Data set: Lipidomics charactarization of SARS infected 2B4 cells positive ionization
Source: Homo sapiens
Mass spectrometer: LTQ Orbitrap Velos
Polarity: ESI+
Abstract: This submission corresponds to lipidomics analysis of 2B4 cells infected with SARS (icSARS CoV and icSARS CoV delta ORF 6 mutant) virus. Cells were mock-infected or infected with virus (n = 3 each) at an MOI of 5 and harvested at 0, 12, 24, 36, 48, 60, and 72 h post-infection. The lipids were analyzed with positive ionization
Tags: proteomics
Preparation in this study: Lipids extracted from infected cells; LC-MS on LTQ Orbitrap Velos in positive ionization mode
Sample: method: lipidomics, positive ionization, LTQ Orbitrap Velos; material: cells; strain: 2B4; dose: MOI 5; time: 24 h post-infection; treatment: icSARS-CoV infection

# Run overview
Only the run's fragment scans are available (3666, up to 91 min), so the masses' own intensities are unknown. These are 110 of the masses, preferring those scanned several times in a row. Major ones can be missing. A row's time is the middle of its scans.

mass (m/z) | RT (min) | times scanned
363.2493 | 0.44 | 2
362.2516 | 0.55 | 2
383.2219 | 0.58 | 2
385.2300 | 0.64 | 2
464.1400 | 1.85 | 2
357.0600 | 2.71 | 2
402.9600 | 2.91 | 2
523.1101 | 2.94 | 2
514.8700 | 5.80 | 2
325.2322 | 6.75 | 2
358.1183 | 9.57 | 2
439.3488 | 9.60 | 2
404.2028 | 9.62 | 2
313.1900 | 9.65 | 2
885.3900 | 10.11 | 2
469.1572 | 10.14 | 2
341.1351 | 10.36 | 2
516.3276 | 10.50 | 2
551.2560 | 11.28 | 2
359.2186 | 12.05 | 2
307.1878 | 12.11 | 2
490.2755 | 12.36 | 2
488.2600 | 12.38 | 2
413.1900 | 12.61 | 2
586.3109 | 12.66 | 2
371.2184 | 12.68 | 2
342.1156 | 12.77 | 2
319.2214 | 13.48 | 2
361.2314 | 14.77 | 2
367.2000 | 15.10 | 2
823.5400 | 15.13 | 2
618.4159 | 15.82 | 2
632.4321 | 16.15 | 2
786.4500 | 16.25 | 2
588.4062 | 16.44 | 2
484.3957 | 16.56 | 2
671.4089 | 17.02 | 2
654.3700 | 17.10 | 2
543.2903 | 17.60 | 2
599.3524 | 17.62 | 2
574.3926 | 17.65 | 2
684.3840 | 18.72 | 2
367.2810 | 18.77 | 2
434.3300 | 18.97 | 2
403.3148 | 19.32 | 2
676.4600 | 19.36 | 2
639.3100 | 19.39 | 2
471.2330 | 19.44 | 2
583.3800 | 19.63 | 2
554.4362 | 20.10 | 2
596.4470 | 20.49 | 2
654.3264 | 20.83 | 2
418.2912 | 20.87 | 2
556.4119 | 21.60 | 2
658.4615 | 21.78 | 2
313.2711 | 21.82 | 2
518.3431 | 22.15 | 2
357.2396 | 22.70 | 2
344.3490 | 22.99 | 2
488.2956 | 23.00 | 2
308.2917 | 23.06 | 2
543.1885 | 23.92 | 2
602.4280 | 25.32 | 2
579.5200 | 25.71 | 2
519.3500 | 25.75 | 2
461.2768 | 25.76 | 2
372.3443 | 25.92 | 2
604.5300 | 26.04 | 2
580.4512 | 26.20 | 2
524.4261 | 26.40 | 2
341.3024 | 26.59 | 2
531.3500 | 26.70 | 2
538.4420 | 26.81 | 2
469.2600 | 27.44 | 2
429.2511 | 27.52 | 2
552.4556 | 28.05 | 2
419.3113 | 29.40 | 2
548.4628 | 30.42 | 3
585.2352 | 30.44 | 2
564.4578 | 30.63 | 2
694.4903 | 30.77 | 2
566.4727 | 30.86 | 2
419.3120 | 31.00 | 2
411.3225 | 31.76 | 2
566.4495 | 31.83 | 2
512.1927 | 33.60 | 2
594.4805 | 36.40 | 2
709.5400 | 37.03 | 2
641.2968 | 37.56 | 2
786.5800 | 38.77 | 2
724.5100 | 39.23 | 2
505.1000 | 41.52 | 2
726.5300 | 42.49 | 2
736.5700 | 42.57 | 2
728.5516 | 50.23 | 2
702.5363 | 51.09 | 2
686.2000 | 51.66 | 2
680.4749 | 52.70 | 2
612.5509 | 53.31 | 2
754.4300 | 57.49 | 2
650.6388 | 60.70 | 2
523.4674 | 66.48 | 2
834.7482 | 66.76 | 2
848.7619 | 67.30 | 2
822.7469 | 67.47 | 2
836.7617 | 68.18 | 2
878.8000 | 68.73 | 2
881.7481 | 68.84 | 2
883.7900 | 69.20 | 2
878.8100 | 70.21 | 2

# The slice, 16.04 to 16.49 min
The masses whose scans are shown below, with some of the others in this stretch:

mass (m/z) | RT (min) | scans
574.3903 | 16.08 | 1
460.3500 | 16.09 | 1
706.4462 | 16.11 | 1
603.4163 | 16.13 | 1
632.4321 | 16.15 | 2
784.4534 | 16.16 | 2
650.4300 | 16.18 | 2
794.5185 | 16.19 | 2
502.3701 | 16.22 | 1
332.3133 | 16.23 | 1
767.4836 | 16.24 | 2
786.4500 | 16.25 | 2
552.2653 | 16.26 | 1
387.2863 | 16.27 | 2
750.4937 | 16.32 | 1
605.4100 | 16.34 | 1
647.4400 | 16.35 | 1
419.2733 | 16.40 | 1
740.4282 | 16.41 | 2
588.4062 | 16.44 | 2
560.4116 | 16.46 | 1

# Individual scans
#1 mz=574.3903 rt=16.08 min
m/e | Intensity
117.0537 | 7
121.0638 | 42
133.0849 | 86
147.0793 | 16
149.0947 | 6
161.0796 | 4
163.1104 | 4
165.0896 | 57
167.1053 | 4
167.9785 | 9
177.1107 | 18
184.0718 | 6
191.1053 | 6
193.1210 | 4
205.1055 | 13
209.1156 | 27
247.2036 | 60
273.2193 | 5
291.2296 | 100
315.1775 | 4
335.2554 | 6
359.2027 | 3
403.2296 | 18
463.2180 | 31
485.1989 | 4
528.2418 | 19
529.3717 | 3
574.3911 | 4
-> [M+NH4]+ of C30H52O9; best candidate, uncertain: CCCCCCCCCc1ccc(OCCOCCOCCOCCOCCOCCOCCC(=O)O)cc1.
Candidates for C30H52O9 [M+NH4]+, with the chance of each: 0.56 CCCCCCCCCc1ccc(OCCOCCOCCOCCOCCOCCOCCC(=O)O)cc1; 0.04 CCCCCCCCCc1ccc(OCCOCCOCCOCCOCCOCCOCC(=O)OC)cc1; 0.40 not listed
Assigned peaks: 117.0537 C5H9O3+; 121.0638 C8H9O+; 133.0849 C6H13O3+; 147.0793 C10H11O+; 149.0947 C10H13O+; 161.0796 C7H13O4+; 163.1104 C11H15O+; 165.0896 C10H13O2+; 177.1107 C8H17O4+; 191.1053 C12H15O2+; 205.1055 C9H17O5+; 209.1156 C12H17O3+; 247.2036 C17H27O+; 273.2193 C19H29O+; 291.2296 C19H31O2+; 335.2554 C21H35O3+; 403.2296 C20H35O8+; 574.3911 C30H56NO9+ (precursor)

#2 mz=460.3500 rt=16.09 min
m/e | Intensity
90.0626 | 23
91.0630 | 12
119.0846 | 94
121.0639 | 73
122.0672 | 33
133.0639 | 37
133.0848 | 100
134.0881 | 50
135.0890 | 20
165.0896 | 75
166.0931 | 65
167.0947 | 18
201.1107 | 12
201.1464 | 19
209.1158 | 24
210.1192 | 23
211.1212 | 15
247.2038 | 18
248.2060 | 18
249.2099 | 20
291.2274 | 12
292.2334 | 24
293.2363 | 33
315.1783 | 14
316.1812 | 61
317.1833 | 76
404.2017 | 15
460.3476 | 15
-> Formula candidates: C27H46N3O3+, score 0.74. Top candidate: [M+H]+ of C27H45N3O3. Under C27H46N3O3+: fragments: 317.1833 C18H25N2O3+, 247.2038 C17H27O+, 211.1212 C14H15N2+, 209.1158 C12H17O3+, 201.1464 C11H21O3+, 165.0896 C10H13O2+, 133.0639 C9H9O+, 121.0639 C8H9O+, 119.0846 C9H11+.

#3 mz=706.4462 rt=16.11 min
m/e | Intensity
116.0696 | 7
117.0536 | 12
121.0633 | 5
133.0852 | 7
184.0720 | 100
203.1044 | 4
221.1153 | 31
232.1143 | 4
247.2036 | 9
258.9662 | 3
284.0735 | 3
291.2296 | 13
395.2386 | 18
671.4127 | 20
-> Formula candidates: C39H64NO10+, score 0.73. Under C39H64NO10+: fragments: 671.4127 C39H59O9+, 395.2386 C22H35O6+, 291.2296 C19H31O2+, 247.2036 C17H27O+, 221.1153 C13H17O3+, 121.0633 C8H9O+, 117.0536 C5H9O3+, 116.0696 C5H10NO2+.

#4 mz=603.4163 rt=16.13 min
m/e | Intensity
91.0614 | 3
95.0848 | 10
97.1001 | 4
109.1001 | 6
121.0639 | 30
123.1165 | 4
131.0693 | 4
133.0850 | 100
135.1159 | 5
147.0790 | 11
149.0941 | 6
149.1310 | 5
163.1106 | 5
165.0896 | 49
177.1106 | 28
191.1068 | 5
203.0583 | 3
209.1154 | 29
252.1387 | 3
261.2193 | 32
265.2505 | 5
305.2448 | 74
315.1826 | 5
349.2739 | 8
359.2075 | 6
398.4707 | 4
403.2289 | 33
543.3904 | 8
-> Formula candidates: C31H59N2O9+, score 0.39. Low-mass fragments fit 135.1159 C10H15+, 133.0850 C6H13O3+, 121.0639 C8H9O+, 109.1001 C8H13+, 95.0848 C7H11+. Possible markers: 133.0850 (polyethylene glycol unit).

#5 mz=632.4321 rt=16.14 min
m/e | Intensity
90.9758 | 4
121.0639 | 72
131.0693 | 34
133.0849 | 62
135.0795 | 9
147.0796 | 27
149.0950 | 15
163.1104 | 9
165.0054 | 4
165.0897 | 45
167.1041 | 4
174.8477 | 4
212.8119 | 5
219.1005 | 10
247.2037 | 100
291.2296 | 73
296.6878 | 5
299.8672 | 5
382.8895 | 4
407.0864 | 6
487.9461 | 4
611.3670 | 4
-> Ion C33H62NO10+, likely [M+NH4]+ of C33H58O10; structure open.
Candidates for C33H58O10 [M+NH4]+, with the chance of each: 0.48 CCCCCCCCCc1ccc(OCCOCCOCCOCCOCCOCCOCCOCCC(=O)OC)cc1; 0.07 CCCCCCCCCc1ccc(OCCOCCOCCOCCOCCOCCOCCOCCOCC=O)cc1; 0.04 CCCCCCCCCc1ccc(OCCOCCOCCOCCOCCOCCOCCOCCOC(C)=O)cc1; 0.41 not listed
Assigned peaks: 121.0639 C8H9O+; 131.0693 C6H11O3+; 133.0849 C6H13O3+; 135.0795 C9H11O+; 147.0796 C10H11O+; 149.0950 C10H13O+; 163.1104 C11H15O+; 165.0897 C10H13O2+; 219.1005 C13H15O3+; 247.2037 C17H27O+; 291.2296 C19H31O2+

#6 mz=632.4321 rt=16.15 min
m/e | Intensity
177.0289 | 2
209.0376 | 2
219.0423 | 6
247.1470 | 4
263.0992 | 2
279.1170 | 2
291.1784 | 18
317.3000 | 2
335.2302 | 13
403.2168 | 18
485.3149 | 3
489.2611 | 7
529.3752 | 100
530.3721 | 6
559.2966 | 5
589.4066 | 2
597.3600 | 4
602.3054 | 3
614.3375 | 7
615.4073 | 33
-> Ion formula probably C33H62NO10+. This scan alone may not settle the call.

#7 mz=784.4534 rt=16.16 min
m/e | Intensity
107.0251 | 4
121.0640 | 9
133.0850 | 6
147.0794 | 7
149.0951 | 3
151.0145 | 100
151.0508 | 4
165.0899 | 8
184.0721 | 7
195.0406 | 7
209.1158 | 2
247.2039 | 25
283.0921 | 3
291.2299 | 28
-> Low-mass fragments fit 133.0850 C6H13O3+, 121.0640 C8H9O+.

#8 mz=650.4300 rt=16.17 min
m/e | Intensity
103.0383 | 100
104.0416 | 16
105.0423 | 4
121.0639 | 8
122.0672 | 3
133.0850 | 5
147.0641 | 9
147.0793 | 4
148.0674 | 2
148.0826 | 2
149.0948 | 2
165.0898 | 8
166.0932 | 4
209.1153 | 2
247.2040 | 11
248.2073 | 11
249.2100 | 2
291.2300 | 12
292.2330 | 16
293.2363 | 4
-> Low-mass fragments fit 147.0641 C6H11O4+, 133.0850 C6H13O3+, 121.0639 C8H9O+, 103.0383 C4H7O3+.

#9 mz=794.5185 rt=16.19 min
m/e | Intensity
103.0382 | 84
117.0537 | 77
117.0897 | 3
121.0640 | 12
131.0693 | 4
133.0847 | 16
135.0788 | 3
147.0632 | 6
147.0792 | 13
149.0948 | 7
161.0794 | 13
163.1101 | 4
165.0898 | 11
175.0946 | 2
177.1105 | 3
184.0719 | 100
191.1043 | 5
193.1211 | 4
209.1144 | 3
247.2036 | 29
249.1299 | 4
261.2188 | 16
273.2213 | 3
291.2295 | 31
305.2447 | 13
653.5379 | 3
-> Low-mass fragments fit 149.0948 C10H13O+, 133.0847 C6H13O3+, 121.0640 C8H9O+, 117.0537 C5H9O3+, 103.0382 C4H7O3+. Possible markers: 133.0847 (polyethylene glycol unit).

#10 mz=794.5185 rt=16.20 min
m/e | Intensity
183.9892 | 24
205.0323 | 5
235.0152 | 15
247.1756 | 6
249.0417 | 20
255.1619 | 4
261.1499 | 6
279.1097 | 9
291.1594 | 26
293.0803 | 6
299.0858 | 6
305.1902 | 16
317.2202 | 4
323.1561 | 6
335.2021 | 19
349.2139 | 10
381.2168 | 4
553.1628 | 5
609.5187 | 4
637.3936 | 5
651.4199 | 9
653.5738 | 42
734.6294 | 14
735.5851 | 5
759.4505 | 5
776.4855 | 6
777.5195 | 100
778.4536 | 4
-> Ion formula C40H76NO14+; adduct and structure open. This scan alone may not settle the call.
Assigned peaks: 205.0323 C7H9O7+; 291.1594 C20H21NO+•; 335.2021 C16H31O7+; 349.2139 C24H29O2+; 777.5195 C40H75NO13+•

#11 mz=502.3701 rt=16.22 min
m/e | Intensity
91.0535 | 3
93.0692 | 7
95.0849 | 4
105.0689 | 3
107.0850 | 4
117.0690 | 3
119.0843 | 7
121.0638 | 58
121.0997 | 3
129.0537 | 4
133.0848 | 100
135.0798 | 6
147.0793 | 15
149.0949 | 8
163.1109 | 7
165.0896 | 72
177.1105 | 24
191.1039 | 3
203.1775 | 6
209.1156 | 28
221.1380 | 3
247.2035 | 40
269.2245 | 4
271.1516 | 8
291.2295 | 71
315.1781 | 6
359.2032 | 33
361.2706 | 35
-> [M+NH4]+ of C27H48O7; a weak lead is CCCCCCCCCc1ccc(OCCOCCOCCOCCOCCOCCO)cc1 or something close to it. Likely class: Benzene and substituted derivatives.
Candidates for C27H48O7 [M+NH4]+, with the chance of each: 0.37 CCCCCCCCCc1ccc(OCCOCCOCCOCCOCCOCCO)cc1; 0.29 CCCCCCC(C)(C)c1ccc(OCCOCCOCCOCCOCCOCCO)cc1; 0.04 CCC(C)CCC(CC)c1ccc(OCCOCCOCCOCCOCCOCCO)cc1; 0.30 not listed
Assigned peaks: 93.0692 C7H9+; 95.0849 C7H11+; 119.0843 C9H11+; 121.0638 C8H9O+; 135.0798 C9H11O+; 147.0793 C10H11O+; 149.0949 C10H13O+; 163.1109 C11H15O+; 165.0896 C10H13O2+; 203.1775 C15H23+; 209.1156 C12H17O3+; 247.2035 C17H27O+; 271.1516 C14H23O5+; 315.1781 C16H27O6+; 359.2032 C18H31O7+

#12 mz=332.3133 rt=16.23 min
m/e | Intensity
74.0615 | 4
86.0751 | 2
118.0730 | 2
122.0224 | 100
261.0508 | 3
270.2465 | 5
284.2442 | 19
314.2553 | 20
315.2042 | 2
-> Ion formula C19H42NO3+; adduct and structure open. This scan alone may not settle the call.

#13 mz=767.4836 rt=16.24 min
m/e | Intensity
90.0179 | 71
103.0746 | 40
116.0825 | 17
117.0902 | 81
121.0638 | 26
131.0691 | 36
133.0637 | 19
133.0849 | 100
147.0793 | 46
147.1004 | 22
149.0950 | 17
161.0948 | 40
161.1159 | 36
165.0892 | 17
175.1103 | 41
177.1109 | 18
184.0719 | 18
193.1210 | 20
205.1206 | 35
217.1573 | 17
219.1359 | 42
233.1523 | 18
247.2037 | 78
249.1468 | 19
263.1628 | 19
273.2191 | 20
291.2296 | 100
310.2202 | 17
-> Low-mass fragments fit 161.1159 C8H17O3+, 149.0950 C10H13O+, 147.1004 C7H15O3+, 133.0849 C6H13O3+, 131.0691 C6H11O3+, 121.0638 C8H9O+, 117.0902 C6H13O2+, 103.0746 C5H11O2+. Possible markers: 133.0849 (polyethylene glycol unit).

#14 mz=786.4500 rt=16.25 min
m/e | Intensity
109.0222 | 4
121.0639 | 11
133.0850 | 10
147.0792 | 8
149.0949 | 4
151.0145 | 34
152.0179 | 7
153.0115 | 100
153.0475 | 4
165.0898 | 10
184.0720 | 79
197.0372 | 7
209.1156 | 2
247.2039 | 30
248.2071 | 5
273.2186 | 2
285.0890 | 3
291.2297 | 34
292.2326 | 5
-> Low-mass fragments fit 133.0850 C6H13O3+, 121.0639 C8H9O+.

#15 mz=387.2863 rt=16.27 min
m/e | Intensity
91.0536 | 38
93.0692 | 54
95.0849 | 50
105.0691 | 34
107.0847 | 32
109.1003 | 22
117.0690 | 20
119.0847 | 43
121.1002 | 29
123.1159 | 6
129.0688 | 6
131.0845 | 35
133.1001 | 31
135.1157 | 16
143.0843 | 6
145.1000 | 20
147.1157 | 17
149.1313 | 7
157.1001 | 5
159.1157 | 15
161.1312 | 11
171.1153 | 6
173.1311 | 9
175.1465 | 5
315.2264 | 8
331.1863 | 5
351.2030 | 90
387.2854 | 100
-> Ion formula C25H39O3+; adduct and structure open.
Assigned peaks: 91.0536 C7H7+; 93.0692 C7H9+; 95.0849 C7H11+; 105.0691 C8H9+; 107.0847 C8H11+; 109.1003 C8H13+; 117.0690 C9H9+; 119.0847 C9H11+; 121.1002 C9H13+; 123.1159 C9H15+; 129.0688 C10H9+; 131.0845 C10H11+; 133.1001 C10H13+; 135.1157 C10H15+; 143.0843 C11H11+; 145.1000 C11H13+; 147.1157 C11H15+; 149.1313 C11H17+; 157.1001 C12H13+; 159.1157 C12H15+; 161.1312 C12H17+; 171.1153 C13H15+; 173.1311 C13H17+; 175.1465 C13H19+; 387.2854 C25H39O3+ (precursor)

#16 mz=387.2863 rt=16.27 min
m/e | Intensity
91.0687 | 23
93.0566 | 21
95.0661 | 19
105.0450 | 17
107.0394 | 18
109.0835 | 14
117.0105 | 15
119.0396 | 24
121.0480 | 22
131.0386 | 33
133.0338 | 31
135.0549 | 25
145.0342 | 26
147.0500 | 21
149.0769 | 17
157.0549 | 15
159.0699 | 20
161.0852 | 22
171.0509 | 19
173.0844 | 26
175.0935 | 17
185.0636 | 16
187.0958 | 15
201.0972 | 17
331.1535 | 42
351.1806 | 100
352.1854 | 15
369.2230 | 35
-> Ion formula C25H39O3+; adduct and structure open. This scan alone may not settle the call. Some main peaks are unassigned, so the spectrum may be mixed.

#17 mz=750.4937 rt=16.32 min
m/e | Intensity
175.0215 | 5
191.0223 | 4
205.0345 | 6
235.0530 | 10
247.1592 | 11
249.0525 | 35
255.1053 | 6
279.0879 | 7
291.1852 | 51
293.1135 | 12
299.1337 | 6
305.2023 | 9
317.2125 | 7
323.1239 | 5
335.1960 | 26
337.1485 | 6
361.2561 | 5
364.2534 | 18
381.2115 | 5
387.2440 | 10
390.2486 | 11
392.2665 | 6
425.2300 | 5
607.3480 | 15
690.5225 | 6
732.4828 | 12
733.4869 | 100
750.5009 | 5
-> Ion formula C38H72NO13+; adduct and structure open. This scan alone may not settle the call. Some main peaks are unassigned, so the spectrum may be mixed.

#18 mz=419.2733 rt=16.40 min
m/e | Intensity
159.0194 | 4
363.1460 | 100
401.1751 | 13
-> Ion formula C23H40NaO5+; adduct and structure open. This ion alone may not settle the call. Some main peaks are unassigned, so the spectrum may be mixed.

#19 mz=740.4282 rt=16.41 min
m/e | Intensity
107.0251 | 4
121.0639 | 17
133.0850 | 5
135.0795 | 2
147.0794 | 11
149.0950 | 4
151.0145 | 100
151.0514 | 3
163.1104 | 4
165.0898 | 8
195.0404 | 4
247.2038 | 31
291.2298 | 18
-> Formula candidates: C35H67NO13P+, score 0.24; C40H63NNaO10+, score 0.16. Low-mass fragments fit 121.0639 C8H9O+.

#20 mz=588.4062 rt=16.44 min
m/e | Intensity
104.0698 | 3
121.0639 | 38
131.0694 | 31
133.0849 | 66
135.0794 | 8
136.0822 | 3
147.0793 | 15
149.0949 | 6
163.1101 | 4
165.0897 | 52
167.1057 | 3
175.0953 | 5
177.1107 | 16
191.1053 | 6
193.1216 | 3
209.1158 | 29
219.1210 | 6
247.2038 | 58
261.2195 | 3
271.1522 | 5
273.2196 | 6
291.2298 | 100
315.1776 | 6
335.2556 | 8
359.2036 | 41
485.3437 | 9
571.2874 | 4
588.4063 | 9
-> Ion C31H58NO9+, likely [M+NH4]+ of C31H54O9; structure open.
Candidates for C31H54O9 [M+NH4]+, with the chance of each: 0.48 CCCCCCCCCc1ccc(OCCOCCOCCOCCOCCOCCOCCC(=O)OC)cc1; 0.15 CCCCCCCCCc1ccc(OCCOCCOCCOCCOCCOCCOCCCC(=O)O)cc1; 0.37 not listed
Assigned peaks: 121.0639 C8H9O+; 131.0694 C6H11O3+; 135.0794 C9H11O+; 147.0793 C10H11O+; 149.0949 C10H13O+; 163.1101 C11H15O+; 165.0897 C10H13O2+; 175.0953 C8H15O4+; 191.1053 C12H15O2+; 209.1158 C12H17O3+; 219.1210 C10H19O5+; 247.2038 C17H27O+; 271.1522 C14H23O5+; 273.2196 C19H29O+; 291.2298 C19H31O2+; 315.1776 C16H27O6+; 335.2556 C21H35O3+; 359.2036 C18H31O7+; 485.3437 C27H49O7+; 588.4063 C31H58NO9+ (precursor)

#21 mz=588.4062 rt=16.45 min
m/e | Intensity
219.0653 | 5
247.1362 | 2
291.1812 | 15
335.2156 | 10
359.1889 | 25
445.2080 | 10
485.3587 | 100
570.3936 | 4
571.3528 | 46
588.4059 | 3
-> Ion formula probably C31H58NO9+. This scan alone may not settle the call.

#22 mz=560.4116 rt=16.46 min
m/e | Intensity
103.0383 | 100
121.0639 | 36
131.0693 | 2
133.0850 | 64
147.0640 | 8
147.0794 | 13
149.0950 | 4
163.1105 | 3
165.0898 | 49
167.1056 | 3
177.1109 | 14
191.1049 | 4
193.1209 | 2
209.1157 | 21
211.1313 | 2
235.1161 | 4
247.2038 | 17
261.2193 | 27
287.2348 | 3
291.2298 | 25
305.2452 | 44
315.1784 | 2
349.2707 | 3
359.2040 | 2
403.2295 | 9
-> Ion formula probably C30H58NO8+.
Candidates for C30H54O8 [M+NH4]+, with the chance of each: 0.07 CCCCCCCCCCc1ccc(OCCOCCOCCOCCOCCOCCOCCO)cc1 (in silico); 0.03 CCCCCCCC(C)(C)c1ccc(OCCOCCOCCOCCOCCOCCOCCO)cc1 (in silico); 0.90 not listed
Assigned peaks: 103.0383 C4H7O3+; 121.0639 C8H9O+; 147.0640 C6H11O4+; 147.0794 C10H11O+; 165.0898 C10H13O2+; 209.1157 C12H17O3+; 247.2038 C17H27O+; 261.2193 C18H29O+; 291.2298 C19H31O2+; 305.2452 C20H33O2+; 403.2295 C20H35O8+

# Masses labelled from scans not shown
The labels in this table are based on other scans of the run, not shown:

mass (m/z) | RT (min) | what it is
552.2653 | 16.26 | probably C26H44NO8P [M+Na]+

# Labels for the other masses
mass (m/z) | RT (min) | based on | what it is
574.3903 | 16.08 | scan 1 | tentatively CCCCCCCCCc1ccc(OCCOCCOCCOCCOCCOCCOCCC(=O)O)cc1, C30H52O9 [M+NH4]+, usually a lab contaminant
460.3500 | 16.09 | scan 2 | not assigned
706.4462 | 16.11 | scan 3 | not assigned
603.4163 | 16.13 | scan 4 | not assigned
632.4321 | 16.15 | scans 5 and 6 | probably C33H58O10 [M+NH4]+, in a PEG-type series, so probably a contaminant
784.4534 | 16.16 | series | probably a PEG-type polymer or detergent, in a series 44.026 Da apart in neutral mass
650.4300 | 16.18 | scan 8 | not assigned
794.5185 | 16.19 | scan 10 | probably C40H76NO14+
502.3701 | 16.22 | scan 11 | tentatively CCCCCCCCCc1ccc(OCCOCCOCCOCCOCCOCCO)cc1 or an isomer, C27H48O7 [M+NH4]+, usually a lab contaminant
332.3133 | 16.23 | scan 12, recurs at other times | probably C19H42NO3+ (perhaps background, or a peak's tail)
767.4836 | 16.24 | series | probably a PEG-type polymer or detergent, in a series 44.026 Da apart in neutral mass
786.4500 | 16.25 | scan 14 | not assigned
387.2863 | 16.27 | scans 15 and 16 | C25H39O3+
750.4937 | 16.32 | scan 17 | probably C38H72NO13+ (the spectrum may be mixed)
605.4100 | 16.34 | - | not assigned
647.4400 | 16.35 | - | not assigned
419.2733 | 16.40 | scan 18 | probably C23H40NaO5+ (the spectrum may be mixed)
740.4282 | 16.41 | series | probably a PEG-type polymer or detergent, in a series 44.026 Da apart in neutral mass
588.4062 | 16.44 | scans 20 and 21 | probably C31H54O9 [M+NH4]+, in a PEG-type series, so probably a contaminant
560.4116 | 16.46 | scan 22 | tentatively C30H58NO8+